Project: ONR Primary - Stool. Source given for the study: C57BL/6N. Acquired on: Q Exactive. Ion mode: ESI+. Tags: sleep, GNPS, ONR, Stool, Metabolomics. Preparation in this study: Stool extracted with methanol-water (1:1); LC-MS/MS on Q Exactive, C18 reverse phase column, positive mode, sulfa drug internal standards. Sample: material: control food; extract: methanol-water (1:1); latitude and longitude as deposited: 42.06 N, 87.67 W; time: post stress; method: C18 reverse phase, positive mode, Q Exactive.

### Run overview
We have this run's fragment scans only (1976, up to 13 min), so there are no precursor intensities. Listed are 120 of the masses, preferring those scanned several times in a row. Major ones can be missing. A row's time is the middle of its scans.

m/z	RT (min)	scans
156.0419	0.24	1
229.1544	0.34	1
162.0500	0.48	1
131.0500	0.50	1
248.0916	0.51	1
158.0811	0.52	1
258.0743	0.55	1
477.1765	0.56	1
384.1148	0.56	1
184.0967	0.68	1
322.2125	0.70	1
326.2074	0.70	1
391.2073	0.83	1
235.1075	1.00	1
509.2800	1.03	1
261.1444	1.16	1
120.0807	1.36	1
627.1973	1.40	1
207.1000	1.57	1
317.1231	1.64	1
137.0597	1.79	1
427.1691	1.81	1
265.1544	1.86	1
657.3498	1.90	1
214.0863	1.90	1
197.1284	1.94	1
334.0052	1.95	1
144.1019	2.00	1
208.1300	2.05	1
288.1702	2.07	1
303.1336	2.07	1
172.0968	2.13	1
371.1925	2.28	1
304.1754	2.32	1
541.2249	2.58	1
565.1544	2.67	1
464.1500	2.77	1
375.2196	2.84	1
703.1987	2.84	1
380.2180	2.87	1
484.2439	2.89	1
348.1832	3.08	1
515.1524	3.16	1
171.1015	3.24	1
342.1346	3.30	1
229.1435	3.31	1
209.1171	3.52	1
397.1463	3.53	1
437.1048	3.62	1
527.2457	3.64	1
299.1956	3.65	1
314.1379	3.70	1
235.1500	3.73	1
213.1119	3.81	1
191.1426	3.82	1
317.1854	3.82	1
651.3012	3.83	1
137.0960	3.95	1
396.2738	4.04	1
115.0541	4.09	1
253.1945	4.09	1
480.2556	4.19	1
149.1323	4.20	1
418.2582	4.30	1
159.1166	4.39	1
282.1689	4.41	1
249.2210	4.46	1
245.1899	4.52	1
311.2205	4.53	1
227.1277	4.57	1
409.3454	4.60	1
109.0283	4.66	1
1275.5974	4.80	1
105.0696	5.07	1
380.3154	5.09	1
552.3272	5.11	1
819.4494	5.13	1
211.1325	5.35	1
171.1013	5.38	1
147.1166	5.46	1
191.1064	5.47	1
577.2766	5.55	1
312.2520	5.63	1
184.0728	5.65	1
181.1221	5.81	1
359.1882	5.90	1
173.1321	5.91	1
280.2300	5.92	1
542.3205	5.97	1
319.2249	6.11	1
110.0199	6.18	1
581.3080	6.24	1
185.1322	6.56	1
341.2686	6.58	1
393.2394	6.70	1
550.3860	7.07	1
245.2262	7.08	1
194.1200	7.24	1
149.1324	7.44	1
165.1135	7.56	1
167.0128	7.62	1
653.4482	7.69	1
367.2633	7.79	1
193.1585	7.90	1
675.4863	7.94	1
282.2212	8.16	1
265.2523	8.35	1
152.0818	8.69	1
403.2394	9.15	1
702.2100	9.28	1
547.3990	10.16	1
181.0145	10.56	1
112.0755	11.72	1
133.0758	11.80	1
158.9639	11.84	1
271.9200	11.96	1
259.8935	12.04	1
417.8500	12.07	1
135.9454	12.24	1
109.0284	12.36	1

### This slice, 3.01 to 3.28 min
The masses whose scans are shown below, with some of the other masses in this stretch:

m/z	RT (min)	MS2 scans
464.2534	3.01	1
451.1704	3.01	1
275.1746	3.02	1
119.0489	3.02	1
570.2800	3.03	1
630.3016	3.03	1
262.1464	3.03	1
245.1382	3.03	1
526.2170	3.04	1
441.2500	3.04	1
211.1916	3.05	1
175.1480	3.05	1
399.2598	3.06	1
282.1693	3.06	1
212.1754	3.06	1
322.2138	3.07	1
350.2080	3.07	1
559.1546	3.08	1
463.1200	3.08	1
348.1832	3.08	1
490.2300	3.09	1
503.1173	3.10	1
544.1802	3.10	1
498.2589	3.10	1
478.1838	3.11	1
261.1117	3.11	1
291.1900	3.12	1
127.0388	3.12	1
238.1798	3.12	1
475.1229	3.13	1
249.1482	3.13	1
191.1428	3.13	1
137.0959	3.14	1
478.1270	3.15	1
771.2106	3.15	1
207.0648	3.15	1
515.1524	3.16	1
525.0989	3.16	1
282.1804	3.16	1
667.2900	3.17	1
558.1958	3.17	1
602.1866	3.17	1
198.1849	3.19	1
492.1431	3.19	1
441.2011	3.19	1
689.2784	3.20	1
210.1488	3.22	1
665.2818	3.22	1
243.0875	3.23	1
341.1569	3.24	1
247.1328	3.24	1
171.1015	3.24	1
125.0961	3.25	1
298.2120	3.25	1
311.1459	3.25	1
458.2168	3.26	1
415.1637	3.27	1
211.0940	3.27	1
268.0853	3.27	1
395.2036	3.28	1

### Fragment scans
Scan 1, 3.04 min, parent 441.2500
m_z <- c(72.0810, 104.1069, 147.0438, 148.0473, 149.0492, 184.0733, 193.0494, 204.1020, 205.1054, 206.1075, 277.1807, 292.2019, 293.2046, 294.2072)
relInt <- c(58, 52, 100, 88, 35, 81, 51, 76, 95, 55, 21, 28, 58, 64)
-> Small ions: 104.1069 C5H14NO+, 72.0810 C4H10N+. Possible markers: 104.1069 (choline). No confident formula. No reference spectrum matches.

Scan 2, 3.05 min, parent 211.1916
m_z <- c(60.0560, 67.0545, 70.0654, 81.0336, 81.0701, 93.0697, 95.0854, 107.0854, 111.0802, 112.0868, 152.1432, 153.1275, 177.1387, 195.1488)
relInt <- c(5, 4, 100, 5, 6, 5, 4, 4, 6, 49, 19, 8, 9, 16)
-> Ion formula C11H23N4+; adduct and structure open.
Assigned peaks:
  152.1432: C10H18N+ (CH5N3 lost)
  112.0868: C5H10N3+ (C6H13N lost)
  107.0854: C8H11+
  93.0697: C7H9+
  81.0701: C6H9+
  70.0654: C4H8N+
  67.0545: C5H7+

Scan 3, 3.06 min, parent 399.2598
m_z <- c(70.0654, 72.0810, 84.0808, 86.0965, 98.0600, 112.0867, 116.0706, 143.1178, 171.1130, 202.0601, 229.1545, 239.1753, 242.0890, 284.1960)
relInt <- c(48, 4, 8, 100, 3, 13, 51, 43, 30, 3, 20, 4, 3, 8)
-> Tentatively Ile-Gly-Leu-Pro, CCC(C)C(N)C(=O)NCC(=O)NC(CC(C)C)C(=O)N1CCCC1C(=O)O or a related isomer (C19H34N4O5, [M+H]+).
Assigned peaks:
  284.1960: C14H26N3O3+
  229.1545: C11H21N2O3+
  171.1130: C8H15N2O2+
  143.1178: C7H15N2O+
  116.0706: C5H10NO2+
  112.0867: C5H10N3+
  86.0965: C5H12N+
  84.0808: C5H10N+
  70.0654: C4H8N+

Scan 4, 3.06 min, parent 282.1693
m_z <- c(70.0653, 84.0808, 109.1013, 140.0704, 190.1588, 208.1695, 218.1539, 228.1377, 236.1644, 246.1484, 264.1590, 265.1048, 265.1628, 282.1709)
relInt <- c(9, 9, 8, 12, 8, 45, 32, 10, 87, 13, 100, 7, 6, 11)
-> C15H24NO4+; most likely C15H23NO4 as [M+H]+. No structure assigned.
Assigned peaks:
  282.1709: C15H24NO4+ (precursor)
  264.1590: C15H22NO3+ (H2O lost)
  246.1484: C15H20NO2+ (2 H2O lost)
  236.1644: C14H22NO2+ (CH2O2 lost)
  228.1377: C15H18NO+ (3 H2O lost)
  218.1539: C14H20NO+ (CH2O2 + H2O lost)
  208.1695: C13H22NO+ (C2H2O3 lost)
  190.1588: C13H20N+ (C2H4O4 lost)
  140.0704: C7H10NO2+
  109.1013: C8H13+
  84.0808: C5H10N+
  70.0653: C4H8N+
Ranked candidates for C15H23NO4 [M+H]+:
  Myxofacycline C, CC(C)CCCCC(=O)c1cc(CCCC(=O)O)no1: 0.09
  CCC1C(=O)NC(C=O)(C(O)C2C=CCCC2)C1(C)O: 0.07
  Dainic Acid A, CC(C)=CCC=C(C)C1CNC(C(=O)O)C1CC(=O)O: 0.06
  CC12OC(=O)C1(CC1CCCCC1)NC(=O)C2CCO (in silico): 0.04
  CC=CCCCCC(O)C12NC(=O)C(C)C1(C)OC2=O: 0.04
  something else: 0.70

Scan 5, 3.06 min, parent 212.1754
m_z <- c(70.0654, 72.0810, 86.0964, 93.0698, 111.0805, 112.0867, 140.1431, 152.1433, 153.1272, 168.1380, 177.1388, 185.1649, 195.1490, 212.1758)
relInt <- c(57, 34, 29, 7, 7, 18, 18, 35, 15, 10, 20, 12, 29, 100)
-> Ion formula probably C11H22N3O+. Another ion of the same compound would help confirm this.
Assigned peaks:
  212.1758: C11H22N3O+ (precursor)
  195.1490: C11H19N2O+ (NH3 lost)
  185.1649: C10H21N2O+ (HCN lost)
  177.1388: C11H17N2+ (H2O + NH3 lost)
  168.1380: C10H18NO+ (CH4N2 lost)
  153.1272: C10H17O+ (CH5N3 lost)
  152.1433: C10H18N+ (CH4N2O lost)
  140.1431: C9H18N+ (C2H4N2O lost)
  112.0867: C5H10N3+
  111.0805: C7H11O+
  93.0698: C7H9+
  86.0964: C5H12N+
  72.0810: C4H10N+
  70.0654: C4H8N+

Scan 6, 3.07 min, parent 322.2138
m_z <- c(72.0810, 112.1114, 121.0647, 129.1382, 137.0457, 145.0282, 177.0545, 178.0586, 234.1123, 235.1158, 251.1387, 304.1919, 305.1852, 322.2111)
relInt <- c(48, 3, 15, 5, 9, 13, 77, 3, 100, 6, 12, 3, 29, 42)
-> Ion formula C17H28N3O3+; adduct and structure open.
Assigned peaks:
  322.2111: C17H28N3O3+ (precursor)
  305.1852: C17H25N2O3+ (NH3 lost)
  251.1387: C13H19N2O3+ (C4H9N lost)
  234.1123: C13H16NO3+ (C4H12N2 lost)
  177.0545: C10H9O3+
  145.0282: C9H5O2+
  129.1382: C7H17N2+
  121.0647: C8H9O+
  72.0810: C4H10N+

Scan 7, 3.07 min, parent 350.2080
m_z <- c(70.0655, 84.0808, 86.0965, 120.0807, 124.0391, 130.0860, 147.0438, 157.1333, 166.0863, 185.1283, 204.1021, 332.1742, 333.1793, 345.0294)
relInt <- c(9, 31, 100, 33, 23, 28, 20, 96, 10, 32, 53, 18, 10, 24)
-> Tentatively Ala-Leu-Phe, CC(C)CC(NC(=O)C(C)N)C(=O)NC(Cc1ccccc1)C(=O)O or a related isomer (C18H27N3O4, [M+H]+). A better scan would help confirm this.
Assigned peaks:
  333.1793: C18H25N2O4+ (NH3 lost)
  332.1742: C18H24N2O4+•
  204.1021: C12H14NO2+
  185.1283: C9H17N2O2+
  166.0863: C9H12NO2+
  157.1333: C8H17N2O+
  147.0438: C9H7O2+
  130.0860: C6H12NO2+
  124.0391: C6H6NO2+
  120.0807: C8H10N+
  86.0965: C5H12N+
  84.0808: C5H10N+
  70.0655: C4H8N+
Ranked candidates for C18H27N3O4 [M+H]+:
  Ala-Leu-Phe, CC(C)CC(NC(=O)C(C)N)C(=O)NC(Cc1ccccc1)C(=O)O: 0.33
  Ala-Ile-Phe, CCC(C)C(NC(=O)C(C)N)C(=O)NC(Cc1ccccc1)C(=O)O: 0.03
  Ala-Phe-Leu, CC(C)CC(NC(=O)C(Cc1ccccc1)NC(=O)C(C)N)C(=O)O: 0.03
  something else: 0.61

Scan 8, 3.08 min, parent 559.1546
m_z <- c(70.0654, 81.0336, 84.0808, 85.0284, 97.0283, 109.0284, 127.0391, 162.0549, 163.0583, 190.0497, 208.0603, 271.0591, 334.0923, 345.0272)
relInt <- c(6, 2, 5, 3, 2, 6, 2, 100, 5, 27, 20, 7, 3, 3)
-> Small ions: 109.0284 C6H5O2+, 70.0654 C4H8N+. Tentative formulas, best first: C26H27N2O12+ 0.27. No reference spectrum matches.

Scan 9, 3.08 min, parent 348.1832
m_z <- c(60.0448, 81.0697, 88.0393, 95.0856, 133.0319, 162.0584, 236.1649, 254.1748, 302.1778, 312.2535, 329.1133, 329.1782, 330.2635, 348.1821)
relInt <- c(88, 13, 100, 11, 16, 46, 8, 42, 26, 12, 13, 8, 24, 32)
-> C16H30NO5S+; most likely C16H29NO5S as [M+H]+. No structure assigned. Likely class: Carboxylic acids and derivatives. A better scan would help confirm this.
Assigned peaks:
  348.1821: C16H30NO5S+ (precursor)
  302.1778: C15H28NO3S+ (CH2O2 lost)
  254.1748: C14H24NO3+ (C2H6O2S lost)
  236.1649: C14H22NO2+
  162.0584: C6H12NO2S+
  133.0319: C5H9O2S+
  95.0856: C7H11+
  88.0393: C3H6NO2+
  81.0697: C6H9+
  60.0448: C2H6NO+
Ranked candidates for C16H29NO5S [M+H]+:
  CSCCC(NC(=O)CCCCCCCCCC(=O)O)C(=O)O (in silico): 0.12
  something else: 0.88

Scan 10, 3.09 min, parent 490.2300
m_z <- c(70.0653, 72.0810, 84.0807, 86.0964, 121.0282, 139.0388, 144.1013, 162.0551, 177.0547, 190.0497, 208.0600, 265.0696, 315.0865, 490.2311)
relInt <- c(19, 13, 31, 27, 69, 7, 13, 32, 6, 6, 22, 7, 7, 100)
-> Tentatively COc1cc(C=CC(=O)NCCCCN(CCCN)C(=O)C=Cc2ccc(O)cc2)ccc1O or a related isomer (C26H33N3O5, [M+Na]+). Another ion of the same compound would help confirm this.
Assigned peaks:
  490.2311: C26H33N3NaO5+ (precursor)
  208.0600: C10H10NO4+
  190.0497: C10H8NO3+
  177.0547: C10H9O3+
  162.0551: C9H8NO2+
  144.1013: C7H14NO2+
  139.0388: C7H7O3+
  121.0282: C7H5O2+
  86.0964: C5H12N+
  84.0807: C5H10N+
  72.0810: C4H10N+
  70.0653: C4H8N+

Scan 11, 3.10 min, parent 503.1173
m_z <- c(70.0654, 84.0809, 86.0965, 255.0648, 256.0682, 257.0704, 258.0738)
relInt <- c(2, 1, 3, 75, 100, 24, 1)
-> Ion formula C24H23O12+; adduct and structure open. Some main peaks are unassigned, so the spectrum may be mixed.

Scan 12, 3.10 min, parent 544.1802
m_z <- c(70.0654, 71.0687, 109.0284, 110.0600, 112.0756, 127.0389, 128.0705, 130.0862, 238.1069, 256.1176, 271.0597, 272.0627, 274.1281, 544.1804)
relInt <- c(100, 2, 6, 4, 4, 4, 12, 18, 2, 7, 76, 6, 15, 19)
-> Ion formula C27H30NO11+; adduct and structure open.
Assigned peaks:
  544.1804: C27H30NO11+ (precursor)
  274.1281: C12H20NO6+
  271.0597: C15H11O5+
  256.1176: C12H18NO5+
  130.0862: C6H12NO2+
  128.0705: C6H10NO2+
  127.0389: C6H7O3+
  109.0284: C6H5O2+
  70.0654: C4H8N+

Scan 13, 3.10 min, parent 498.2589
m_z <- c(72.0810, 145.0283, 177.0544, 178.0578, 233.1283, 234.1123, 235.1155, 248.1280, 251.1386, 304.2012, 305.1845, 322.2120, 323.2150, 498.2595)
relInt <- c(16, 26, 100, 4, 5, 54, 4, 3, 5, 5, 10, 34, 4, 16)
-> Putatively Di-feruloyl-spermidine (C27H35N3O6, [M+H]+): COc1cc(C=CC(=O)NCCCCNCCCNC(=O)C=Cc2ccc(O)c(OC)c2)ccc1O. (Phenols).
Assigned peaks:
  498.2595: C27H36N3O6+ (precursor)
  322.2120: C17H28N3O3+
  305.1845: C17H25N2O3+
  234.1123: C13H16NO3+ (*CCCNC(=O)C=Cc1ccc(O)c(OC)c1)
  177.0544: C10H9O3+ feruloyl acylium
  145.0283: C9H5O2+

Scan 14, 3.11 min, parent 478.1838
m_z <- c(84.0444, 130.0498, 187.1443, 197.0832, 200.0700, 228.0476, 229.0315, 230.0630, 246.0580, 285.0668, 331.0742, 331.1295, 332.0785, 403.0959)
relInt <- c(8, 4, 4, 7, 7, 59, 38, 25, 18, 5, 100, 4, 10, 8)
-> C19H32N3O9S+; most likely C19H31N3O9S as [M+H]+. No structure assigned. Likely class: Carboxylic acids and derivatives.
Assigned peaks:
  331.1295: C17H19N2O5+
  331.0742: C16H15N2O4S+
  246.0580: C13H12NO2S+
  230.0630: C13H12NOS+
  229.0315: C13H9O2S+
  228.0476: C13H10NOS+
  187.1443: C9H19N2O2+
  84.0444: C4H6NO+
Ranked candidates for C19H31N3O9S [M+H]+:
  CCCCCC(=O)CC(SCC(NC(=O)CCC(N)C(=O)O)C(=O)NCC(=O)O)C(=O)O (in silico): 0.06
  CCCCCC(=O)C(CC(=O)O)SCC(NC(=O)CCC(N)C(=O)O)C(=O)NCC(=O)O (in silico): 0.04
  something else: 0.90

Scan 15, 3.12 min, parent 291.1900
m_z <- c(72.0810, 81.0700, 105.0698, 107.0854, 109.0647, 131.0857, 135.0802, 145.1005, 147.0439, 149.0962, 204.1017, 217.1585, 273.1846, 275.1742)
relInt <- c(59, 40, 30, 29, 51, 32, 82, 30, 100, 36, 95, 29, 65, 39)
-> Small ions: 145.1005 C11H13+, 131.0857 C10H11+, 107.0854 C8H11+, 105.0698 C8H9+, 81.0700 C6H9+, 72.0810 C4H10N+. No confident formula. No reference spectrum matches.

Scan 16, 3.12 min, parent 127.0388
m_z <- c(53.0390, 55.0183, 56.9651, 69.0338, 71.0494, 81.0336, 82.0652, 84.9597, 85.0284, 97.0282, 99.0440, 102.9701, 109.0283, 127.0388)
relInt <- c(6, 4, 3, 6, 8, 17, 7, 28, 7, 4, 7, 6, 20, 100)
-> Ion formula C6H7O3+; adduct and structure open.
Assigned peaks:
  127.0388: C6H7O3+ (precursor)
  109.0283: C6H5O2+ (H2O lost)
  99.0440: C5H7O2+ (CO lost)
  97.0282: C5H5O2+ (CH2O lost)
  85.0284: C4H5O2+ (C2H2O lost)
  81.0336: C5H5O+ (CH2O2 lost)
  71.0494: C4H7O+ (C2O2 lost)
  69.0338: C4H5O+ (C2H2O2 lost)
  55.0183: C3H3O+ (C3H4O2 lost)
  53.0390: C4H5+ (C2H2O3 lost)

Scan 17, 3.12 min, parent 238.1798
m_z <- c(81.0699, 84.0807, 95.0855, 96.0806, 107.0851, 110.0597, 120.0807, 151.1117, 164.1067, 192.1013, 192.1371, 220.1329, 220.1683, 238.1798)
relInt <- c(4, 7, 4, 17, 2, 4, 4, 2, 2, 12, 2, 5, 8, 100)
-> Ion formula C14H24NO2+; adduct and structure open.
Assigned peaks:
  238.1798: C14H24NO2+ (precursor)
  164.1067: C10H14NO+ (C4H10O lost)
  151.1117: C10H15O+ (C4H9NO lost)
  120.0807: C8H10N+
  110.0597: C6H8NO+
  107.0851: C8H11+
  96.0806: C6H10N+
  95.0855: C7H11+
  84.0807: C5H10N+
  81.0699: C6H9+

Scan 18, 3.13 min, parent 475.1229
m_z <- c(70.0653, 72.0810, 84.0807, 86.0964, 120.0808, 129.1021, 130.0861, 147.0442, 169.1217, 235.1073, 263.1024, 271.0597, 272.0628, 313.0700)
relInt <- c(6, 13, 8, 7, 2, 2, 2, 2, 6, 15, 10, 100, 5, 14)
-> Precursor loses C6H10O5 to 313.0700. Small ions: 86.0964 C5H12N+, 84.0807 C5H10N+, 72.0810 C4H10N+, 70.0653 C4H8N+. No confident formula. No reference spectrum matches.

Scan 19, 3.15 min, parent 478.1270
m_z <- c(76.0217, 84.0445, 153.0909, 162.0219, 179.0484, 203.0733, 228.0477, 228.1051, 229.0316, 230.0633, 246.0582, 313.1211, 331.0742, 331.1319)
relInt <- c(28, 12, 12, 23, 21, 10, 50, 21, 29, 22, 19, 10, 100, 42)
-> Tentatively CC1=C(SCC(NC(=O)CCC(N)C(=O)O)C(=O)NCC(=O)O)C(=O)c2ccccc2C1=O or a related isomer (C21H23N3O8S, [M+H]+). Likely class: Carboxylic acids and derivatives. A better scan would help confirm this.
Assigned peaks:
  331.1319: C20H17N3O2+•
  331.0742: C16H15N2O4S+
  246.0582: C13H12NO2S+
  230.0633: C13H12NOS+
  229.0316: C13H9O2S+
  228.1051: C11H18NO2S+
  228.0477: C13H10NOS+
  203.0733: C9H15O3S+
  162.0219: C5H8NO3S+
  153.0909: C9H13O2+
  84.0445: C4H6NO+
  76.0217: C2H6NS+
Ranked candidates for C21H23N3O8S [M+H]+:
  CC1=C(SCC(NC(=O)CCC(N)C(=O)O)C(=O)NCC(=O)O)C(=O)c2ccccc2C1=O: 0.30
  CC1=C(SCC(NC(=O)C(N)CCC(=O)O)C(=O)NCC(=O)O)C(=O)c2ccccc2C1=O: 0.10
  something else: 0.60

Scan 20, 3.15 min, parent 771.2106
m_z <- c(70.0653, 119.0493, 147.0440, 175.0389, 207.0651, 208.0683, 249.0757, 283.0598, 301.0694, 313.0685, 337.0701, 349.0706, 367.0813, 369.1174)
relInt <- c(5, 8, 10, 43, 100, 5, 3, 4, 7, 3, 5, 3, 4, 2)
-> Ion formula C37H39O18+; adduct and structure open. Likely class: Flavonoids.
Assigned peaks:
  337.0701: C19H13O6+
  301.0694: C16H13O6+
  283.0598: C16H11O5+
  207.0651: C11H11O4+
  175.0389: C10H7O3+
  147.0440: C9H7O2+
  119.0493: C8H7O+

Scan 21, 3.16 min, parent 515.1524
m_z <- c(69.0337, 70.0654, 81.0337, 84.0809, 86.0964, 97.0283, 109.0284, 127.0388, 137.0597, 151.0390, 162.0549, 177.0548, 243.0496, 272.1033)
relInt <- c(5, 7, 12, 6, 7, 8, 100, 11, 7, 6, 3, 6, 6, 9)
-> Small ions: 127.0388 C6H7O3+, 109.0284 C6H5O2+, 97.0283 C5H5O2+, 86.0964 C5H12N+, 84.0809 C5H10N+, 81.0337 C5H5O+, 70.0654 C4H8N+. No confident formula. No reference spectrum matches.

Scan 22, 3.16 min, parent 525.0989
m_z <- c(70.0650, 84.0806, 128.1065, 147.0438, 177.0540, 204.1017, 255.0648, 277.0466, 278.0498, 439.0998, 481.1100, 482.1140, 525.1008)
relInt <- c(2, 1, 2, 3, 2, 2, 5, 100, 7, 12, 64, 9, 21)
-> [M+Na]+ of C24H22O12; probably Malonyldaidzin, O=C(O)CC(=O)OCC1OC(Oc2ccc3c(=O)c(-c4ccc(O)cc4)coc3c2)C(O)C(O)C1O or a near isomer.
Assigned peaks:
  525.1008: C24H22NaO12+ (precursor)
  481.1100: C23H22NaO10+ (CO2 lost)
  439.0998: C21H20NaO9+ (C3H2O3 lost)
  277.0466: C15H10NaO4+
  255.0648: C15H11O4+
Ranked candidates for C24H22O12 [M+Na]+:
  Malonyldaidzin, O=C(O)CC(=O)OCC1OC(Oc2ccc3c(=O)c(-c4ccc(O)cc4)coc3c2)C(O)C(O)C1O: 0.43
  O=C(O)CC(=O)OCC1OC(Oc2cc(O)c3c(=O)c(-c4ccccc4)coc3c2)C(O)C(O)C1O: 0.07
  something else: 0.50

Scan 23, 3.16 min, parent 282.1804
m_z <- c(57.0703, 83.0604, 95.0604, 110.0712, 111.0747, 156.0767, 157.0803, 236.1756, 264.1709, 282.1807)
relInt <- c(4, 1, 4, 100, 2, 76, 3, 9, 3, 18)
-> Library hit: CCCCCCCC(=O)NC(Cc1c[nH]cn1)C(=O)O; C14H23N3O3; [M+H]+. Could also be His-C8:0 (CCCCCCCC(=O)NC(Cc1ncc[nH]1)C(=O)O).
Assigned peaks:
  282.1807: C14H24N3O3+ (precursor)
  264.1709: C14H22N3O2+ (H2O lost)
  236.1756: C13H22N3O+ (CH2O2 lost)
  156.0767: C6H10N3O2+
  110.0712: C5H8N3+
  95.0604: C5H7N2+

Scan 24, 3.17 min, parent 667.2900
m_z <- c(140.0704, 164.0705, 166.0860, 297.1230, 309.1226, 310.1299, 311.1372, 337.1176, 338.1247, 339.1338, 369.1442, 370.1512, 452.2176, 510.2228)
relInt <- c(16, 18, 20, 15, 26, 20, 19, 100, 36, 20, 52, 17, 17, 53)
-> Small ions: 140.0704 C7H10NO2+. No confident formula. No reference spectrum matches.

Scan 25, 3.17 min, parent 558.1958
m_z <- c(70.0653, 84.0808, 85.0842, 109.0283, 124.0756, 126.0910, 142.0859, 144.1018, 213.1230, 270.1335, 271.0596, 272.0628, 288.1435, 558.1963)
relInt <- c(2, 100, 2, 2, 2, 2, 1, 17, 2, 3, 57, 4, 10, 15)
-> Tentative formulas, best first: C28H32NO11+ 0.82. If C28H32NO11+: assigned product ions: 288.1435 C13H22NO6+, 271.0596 C15H11O5+. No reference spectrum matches.

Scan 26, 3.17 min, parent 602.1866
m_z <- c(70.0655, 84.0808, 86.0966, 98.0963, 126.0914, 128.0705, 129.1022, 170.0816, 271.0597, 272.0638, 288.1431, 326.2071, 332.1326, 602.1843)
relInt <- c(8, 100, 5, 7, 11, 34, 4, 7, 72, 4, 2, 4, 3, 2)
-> Small ions: 170.0816 C8H12NO3+, 128.0705 C6H10NO2+, 126.0914 C7H12NO+, 98.0963 C6H12N+, 84.0808 C5H10N+, 70.0655 C4H8N+. Possible markers: 84.0808 (lysine or pipecolate immonium). No confident formula. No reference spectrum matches.

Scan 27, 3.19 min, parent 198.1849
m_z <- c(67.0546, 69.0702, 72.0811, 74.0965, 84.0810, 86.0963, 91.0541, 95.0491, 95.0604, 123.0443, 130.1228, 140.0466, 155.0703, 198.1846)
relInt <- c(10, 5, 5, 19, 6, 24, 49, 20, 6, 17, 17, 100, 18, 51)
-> Ion formula probably C12H24NO+.

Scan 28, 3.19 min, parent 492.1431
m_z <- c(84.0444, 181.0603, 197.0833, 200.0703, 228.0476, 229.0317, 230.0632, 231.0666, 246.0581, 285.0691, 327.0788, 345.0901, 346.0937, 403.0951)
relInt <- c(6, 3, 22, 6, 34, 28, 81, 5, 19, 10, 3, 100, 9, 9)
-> Small ions: 84.0444 C4H6NO+. Tentative formulas, best first: C22H26N3O8S+ 0.32. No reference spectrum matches.

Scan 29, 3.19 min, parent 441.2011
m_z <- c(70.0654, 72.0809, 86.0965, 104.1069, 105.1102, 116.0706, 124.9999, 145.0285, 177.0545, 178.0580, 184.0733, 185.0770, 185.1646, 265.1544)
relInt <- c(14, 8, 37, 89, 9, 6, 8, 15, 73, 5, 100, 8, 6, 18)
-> Tentative formulas, best first: C24H29N2O6+ 0.76. Top candidate: [M+H]+ of C24H28N2O6. If C24H29N2O6+: fragments: 265.1544 C14H21N2O3+, 185.1646 C10H21N2O+, 177.0545 C10H9O3+, 145.0285 C9H5O2+, 116.0706 C5H10NO2+, 104.1069 C5H14NO+, 86.0965 C5H12N+, 72.0809 C4H10N+, 70.0654 C4H8N+. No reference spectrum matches.

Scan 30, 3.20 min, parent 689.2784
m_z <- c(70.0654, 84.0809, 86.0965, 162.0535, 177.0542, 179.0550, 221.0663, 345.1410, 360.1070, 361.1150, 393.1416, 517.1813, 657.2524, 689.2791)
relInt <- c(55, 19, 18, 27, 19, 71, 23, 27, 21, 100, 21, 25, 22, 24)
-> Ion formula probably C34H42N4NaO10+. Another ion of the same compound would help confirm this.
Assigned peaks:
  689.2791: C34H42N4NaO10+ (precursor)
  657.2524: C33H38N4NaO9+ (CH4O lost)
  360.1070: C18H18NO7+
  179.0550: C6H11O6+
  177.0542: C10H9O3+
  162.0535: C7H6N4O+•
  86.0965: C5H12N+
  84.0809: C5H10N+
  70.0654: C4H8N+

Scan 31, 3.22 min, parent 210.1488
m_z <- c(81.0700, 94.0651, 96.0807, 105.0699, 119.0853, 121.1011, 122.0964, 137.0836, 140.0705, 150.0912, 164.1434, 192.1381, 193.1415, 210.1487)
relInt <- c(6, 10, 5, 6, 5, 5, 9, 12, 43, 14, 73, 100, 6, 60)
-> C12H20NO2+; most likely C12H19NO2 as [M+H]+. No structure assigned.
Assigned peaks:
  210.1487: C12H20NO2+ (precursor)
  192.1381: C12H18NO+ (H2O lost)
  164.1434: C11H18N+ (CH2O2 lost)
  150.0912: C9H12NO+ (C3H8O lost)
  140.0705: C7H10NO2+ (C5H10 lost)
  137.0836: C8H11NO+•
  122.0964: C8H12N+ (C4H8O2 lost)
  121.1011: C9H13+ (C3H7NO2 lost)
  119.0853: C9H11+ (C3H9NO2 lost)
  105.0699: C8H9+
  96.0807: C6H10N+
  94.0651: C6H8N+
  81.0700: C6H9+

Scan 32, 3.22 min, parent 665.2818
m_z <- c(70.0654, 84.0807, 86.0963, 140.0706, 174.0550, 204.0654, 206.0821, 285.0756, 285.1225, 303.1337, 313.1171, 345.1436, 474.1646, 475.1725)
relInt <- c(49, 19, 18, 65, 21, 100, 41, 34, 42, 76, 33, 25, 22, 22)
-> C34H41N4O10+; most likely C34H40N4O10 as [M+H]+. No structure assigned.
Assigned peaks:
  475.1725: C23H27N2O9+
  474.1646: C26H24N3O6+
  345.1436: C18H21N2O5+
  313.1171: C17H17N2O4+
  303.1337: C16H19N2O4+
  285.1225: C16H17N2O3+
  285.0756: C16H13O5+
  204.0654: C11H10NO3+
  174.0550: C10H8NO2+
  140.0706: C7H10NO2+
  86.0963: C5H12N+
  84.0807: C5H10N+
  70.0654: C4H8N+

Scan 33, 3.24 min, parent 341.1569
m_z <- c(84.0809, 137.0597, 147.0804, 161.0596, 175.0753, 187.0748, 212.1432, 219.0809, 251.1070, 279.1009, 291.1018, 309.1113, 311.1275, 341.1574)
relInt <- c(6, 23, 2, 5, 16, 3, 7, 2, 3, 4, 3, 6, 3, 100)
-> Small ions: 84.0809 C5H10N+. Possible markers: 84.0809 (lysine or pipecolate immonium). No confident formula. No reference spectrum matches.

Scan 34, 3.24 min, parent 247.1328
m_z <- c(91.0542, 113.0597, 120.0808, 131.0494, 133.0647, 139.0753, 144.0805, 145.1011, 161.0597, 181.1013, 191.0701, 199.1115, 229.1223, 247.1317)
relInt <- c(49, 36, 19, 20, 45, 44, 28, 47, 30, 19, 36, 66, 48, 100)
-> The ion is best explained as C15H19O3+.
Assigned peaks:
  247.1317: C15H19O3+ (precursor)
  229.1223: C15H17O2+ (H2O lost)
  199.1115: C14H15O+ (CH4O2 lost)
  191.0701: C11H11O3+ (C4H8 lost)
  181.1013: C14H13+
  161.0597: C10H9O2+ (C5H10O lost)
  145.1011: C11H13+
  139.0753: C8H11O2+
  133.0647: C9H9O+
  131.0494: C9H7O+
  113.0597: C6H9O2+
  91.0542: C7H7+

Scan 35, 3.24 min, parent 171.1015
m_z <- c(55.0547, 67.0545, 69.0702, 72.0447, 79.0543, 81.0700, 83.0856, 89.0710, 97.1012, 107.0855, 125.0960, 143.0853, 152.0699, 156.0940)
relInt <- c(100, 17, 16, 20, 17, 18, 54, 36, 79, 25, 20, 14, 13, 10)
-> Ion formula C9H15O3+; adduct and structure open. Likely class: Lactones.
Assigned peaks:
  125.0960: C8H13O+ (CH2O2 lost)
  107.0855: C8H11+ (CH2O2 + H2O lost)
  97.1012: C7H13+ (C2H2O3 lost)
  83.0856: C6H11+ (C3H4O3 lost)
  81.0700: C6H9+ (C3H6O3 lost)
  79.0543: C6H7+ (C3H8O3 lost)
  69.0702: C5H9+
  67.0545: C5H7+
  55.0547: C4H7+

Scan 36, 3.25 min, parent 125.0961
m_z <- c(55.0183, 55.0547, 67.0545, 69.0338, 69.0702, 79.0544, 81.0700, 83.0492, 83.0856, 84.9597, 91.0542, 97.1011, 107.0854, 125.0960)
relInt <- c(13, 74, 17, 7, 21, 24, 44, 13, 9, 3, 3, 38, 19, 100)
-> Ion formula C8H13O+; adduct and structure open.
Assigned peaks:
  125.0960: C8H13O+ (precursor)
  107.0854: C8H11+ (H2O lost)
  97.1011: C7H13+ (CO lost)
  91.0542: C7H7+
  83.0856: C6H11+ (C2H2O lost)
  83.0492: C5H7O+ (C3H6 lost)
  81.0700: C6H9+ (C2H4O lost)
  79.0544: C6H7+ (C2H6O lost)
  69.0702: C5H9+ (C3H4O lost)
  69.0338: C4H5O+ (C4H8 lost)
  67.0545: C5H7+ (C3H6O lost)
  55.0547: C4H7+ (C4H6O lost)
  55.0183: C3H3O+ (C5H10 lost)

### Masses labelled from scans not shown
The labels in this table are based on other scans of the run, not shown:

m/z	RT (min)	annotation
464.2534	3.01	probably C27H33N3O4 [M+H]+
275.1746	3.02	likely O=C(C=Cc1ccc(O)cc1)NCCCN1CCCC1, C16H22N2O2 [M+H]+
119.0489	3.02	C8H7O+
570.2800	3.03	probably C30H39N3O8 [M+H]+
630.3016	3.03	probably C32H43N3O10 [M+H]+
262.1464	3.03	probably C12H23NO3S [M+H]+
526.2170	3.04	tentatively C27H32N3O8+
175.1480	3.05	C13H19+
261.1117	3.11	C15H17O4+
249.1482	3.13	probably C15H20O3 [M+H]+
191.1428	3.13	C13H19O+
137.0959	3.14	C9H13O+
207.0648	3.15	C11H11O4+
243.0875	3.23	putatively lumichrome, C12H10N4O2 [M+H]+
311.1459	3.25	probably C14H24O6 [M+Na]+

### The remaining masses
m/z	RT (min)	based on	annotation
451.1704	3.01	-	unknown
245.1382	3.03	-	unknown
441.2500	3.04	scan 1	unknown
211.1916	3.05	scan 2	C11H23N4+
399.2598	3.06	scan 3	tentatively Ile-Gly-Leu-Pro or an isomer, C19H34N4O5 [M+H]+
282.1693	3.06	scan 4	probably C15H23NO4 [M+H]+
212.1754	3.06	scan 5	tentatively C11H22N3O+
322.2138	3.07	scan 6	C17H28N3O3+
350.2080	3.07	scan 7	tentatively Ala-Leu-Phe or an isomer, C18H27N3O4 [M+H]+
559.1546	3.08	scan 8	unknown
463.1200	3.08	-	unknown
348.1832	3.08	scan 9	probably C16H29NO5S [M+H]+
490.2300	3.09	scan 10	tentatively COc1cc(C=CC(=O)NCCCCN(CCCN)C(=O)C=Cc2ccc(O)cc2)ccc1O or an isomer, C26H33N3O5 [M+Na]+
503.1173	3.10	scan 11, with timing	probably [M+H]+ of the molecule that gives 525.0989 (likely Malonyldaidzin or an isomer)
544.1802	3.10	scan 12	C27H30NO11+
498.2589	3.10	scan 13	putatively Di-feruloyl-spermidine, C27H35N3O6 [M+H]+
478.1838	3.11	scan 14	probably C19H31N3O9S [M+H]+
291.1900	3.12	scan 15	unknown
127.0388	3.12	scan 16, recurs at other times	C6H7O3+ (perhaps background, or a peak's tail)
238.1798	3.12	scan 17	C14H24NO2+
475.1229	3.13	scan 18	unknown
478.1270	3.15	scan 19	tentatively CC1=C(SCC(NC(=O)CCC(N)C(=O)O)C(=O)NCC(=O)O)C(=O)c2ccccc2C1=O or an isomer, C21H23N3O8S [M+H]+
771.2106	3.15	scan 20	C37H39O18+
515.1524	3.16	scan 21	unknown
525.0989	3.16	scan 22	likely Malonyldaidzin or an isomer, C24H22O12 [M+Na]+
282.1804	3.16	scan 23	putatively CCCCCCCC(=O)NC(Cc1c[nH]cn1)C(=O)O or an isomer, C14H23N3O3 [M+H]+
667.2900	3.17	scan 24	unknown
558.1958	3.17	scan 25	unknown
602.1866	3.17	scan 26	unknown
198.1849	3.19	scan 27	tentatively C12H24NO+
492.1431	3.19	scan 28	unknown
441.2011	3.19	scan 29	unknown
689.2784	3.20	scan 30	tentatively C34H42N4NaO10+
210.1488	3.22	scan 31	probably C12H19NO2 [M+H]+
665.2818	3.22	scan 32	probably C34H40N4O10 [M+H]+
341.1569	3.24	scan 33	unknown
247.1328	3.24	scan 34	C15H19O3+
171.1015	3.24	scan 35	C9H15O3+
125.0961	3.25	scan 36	C8H13O+
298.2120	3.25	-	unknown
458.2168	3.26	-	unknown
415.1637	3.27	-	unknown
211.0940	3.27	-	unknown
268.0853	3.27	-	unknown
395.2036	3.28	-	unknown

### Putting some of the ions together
- At 3.16 min, 2 masses probably come from one molecule, likely Malonyldaidzin or an isomer (C24H22O12): 525.0989 [M+Na]+ and 503.1173 [M+H]+.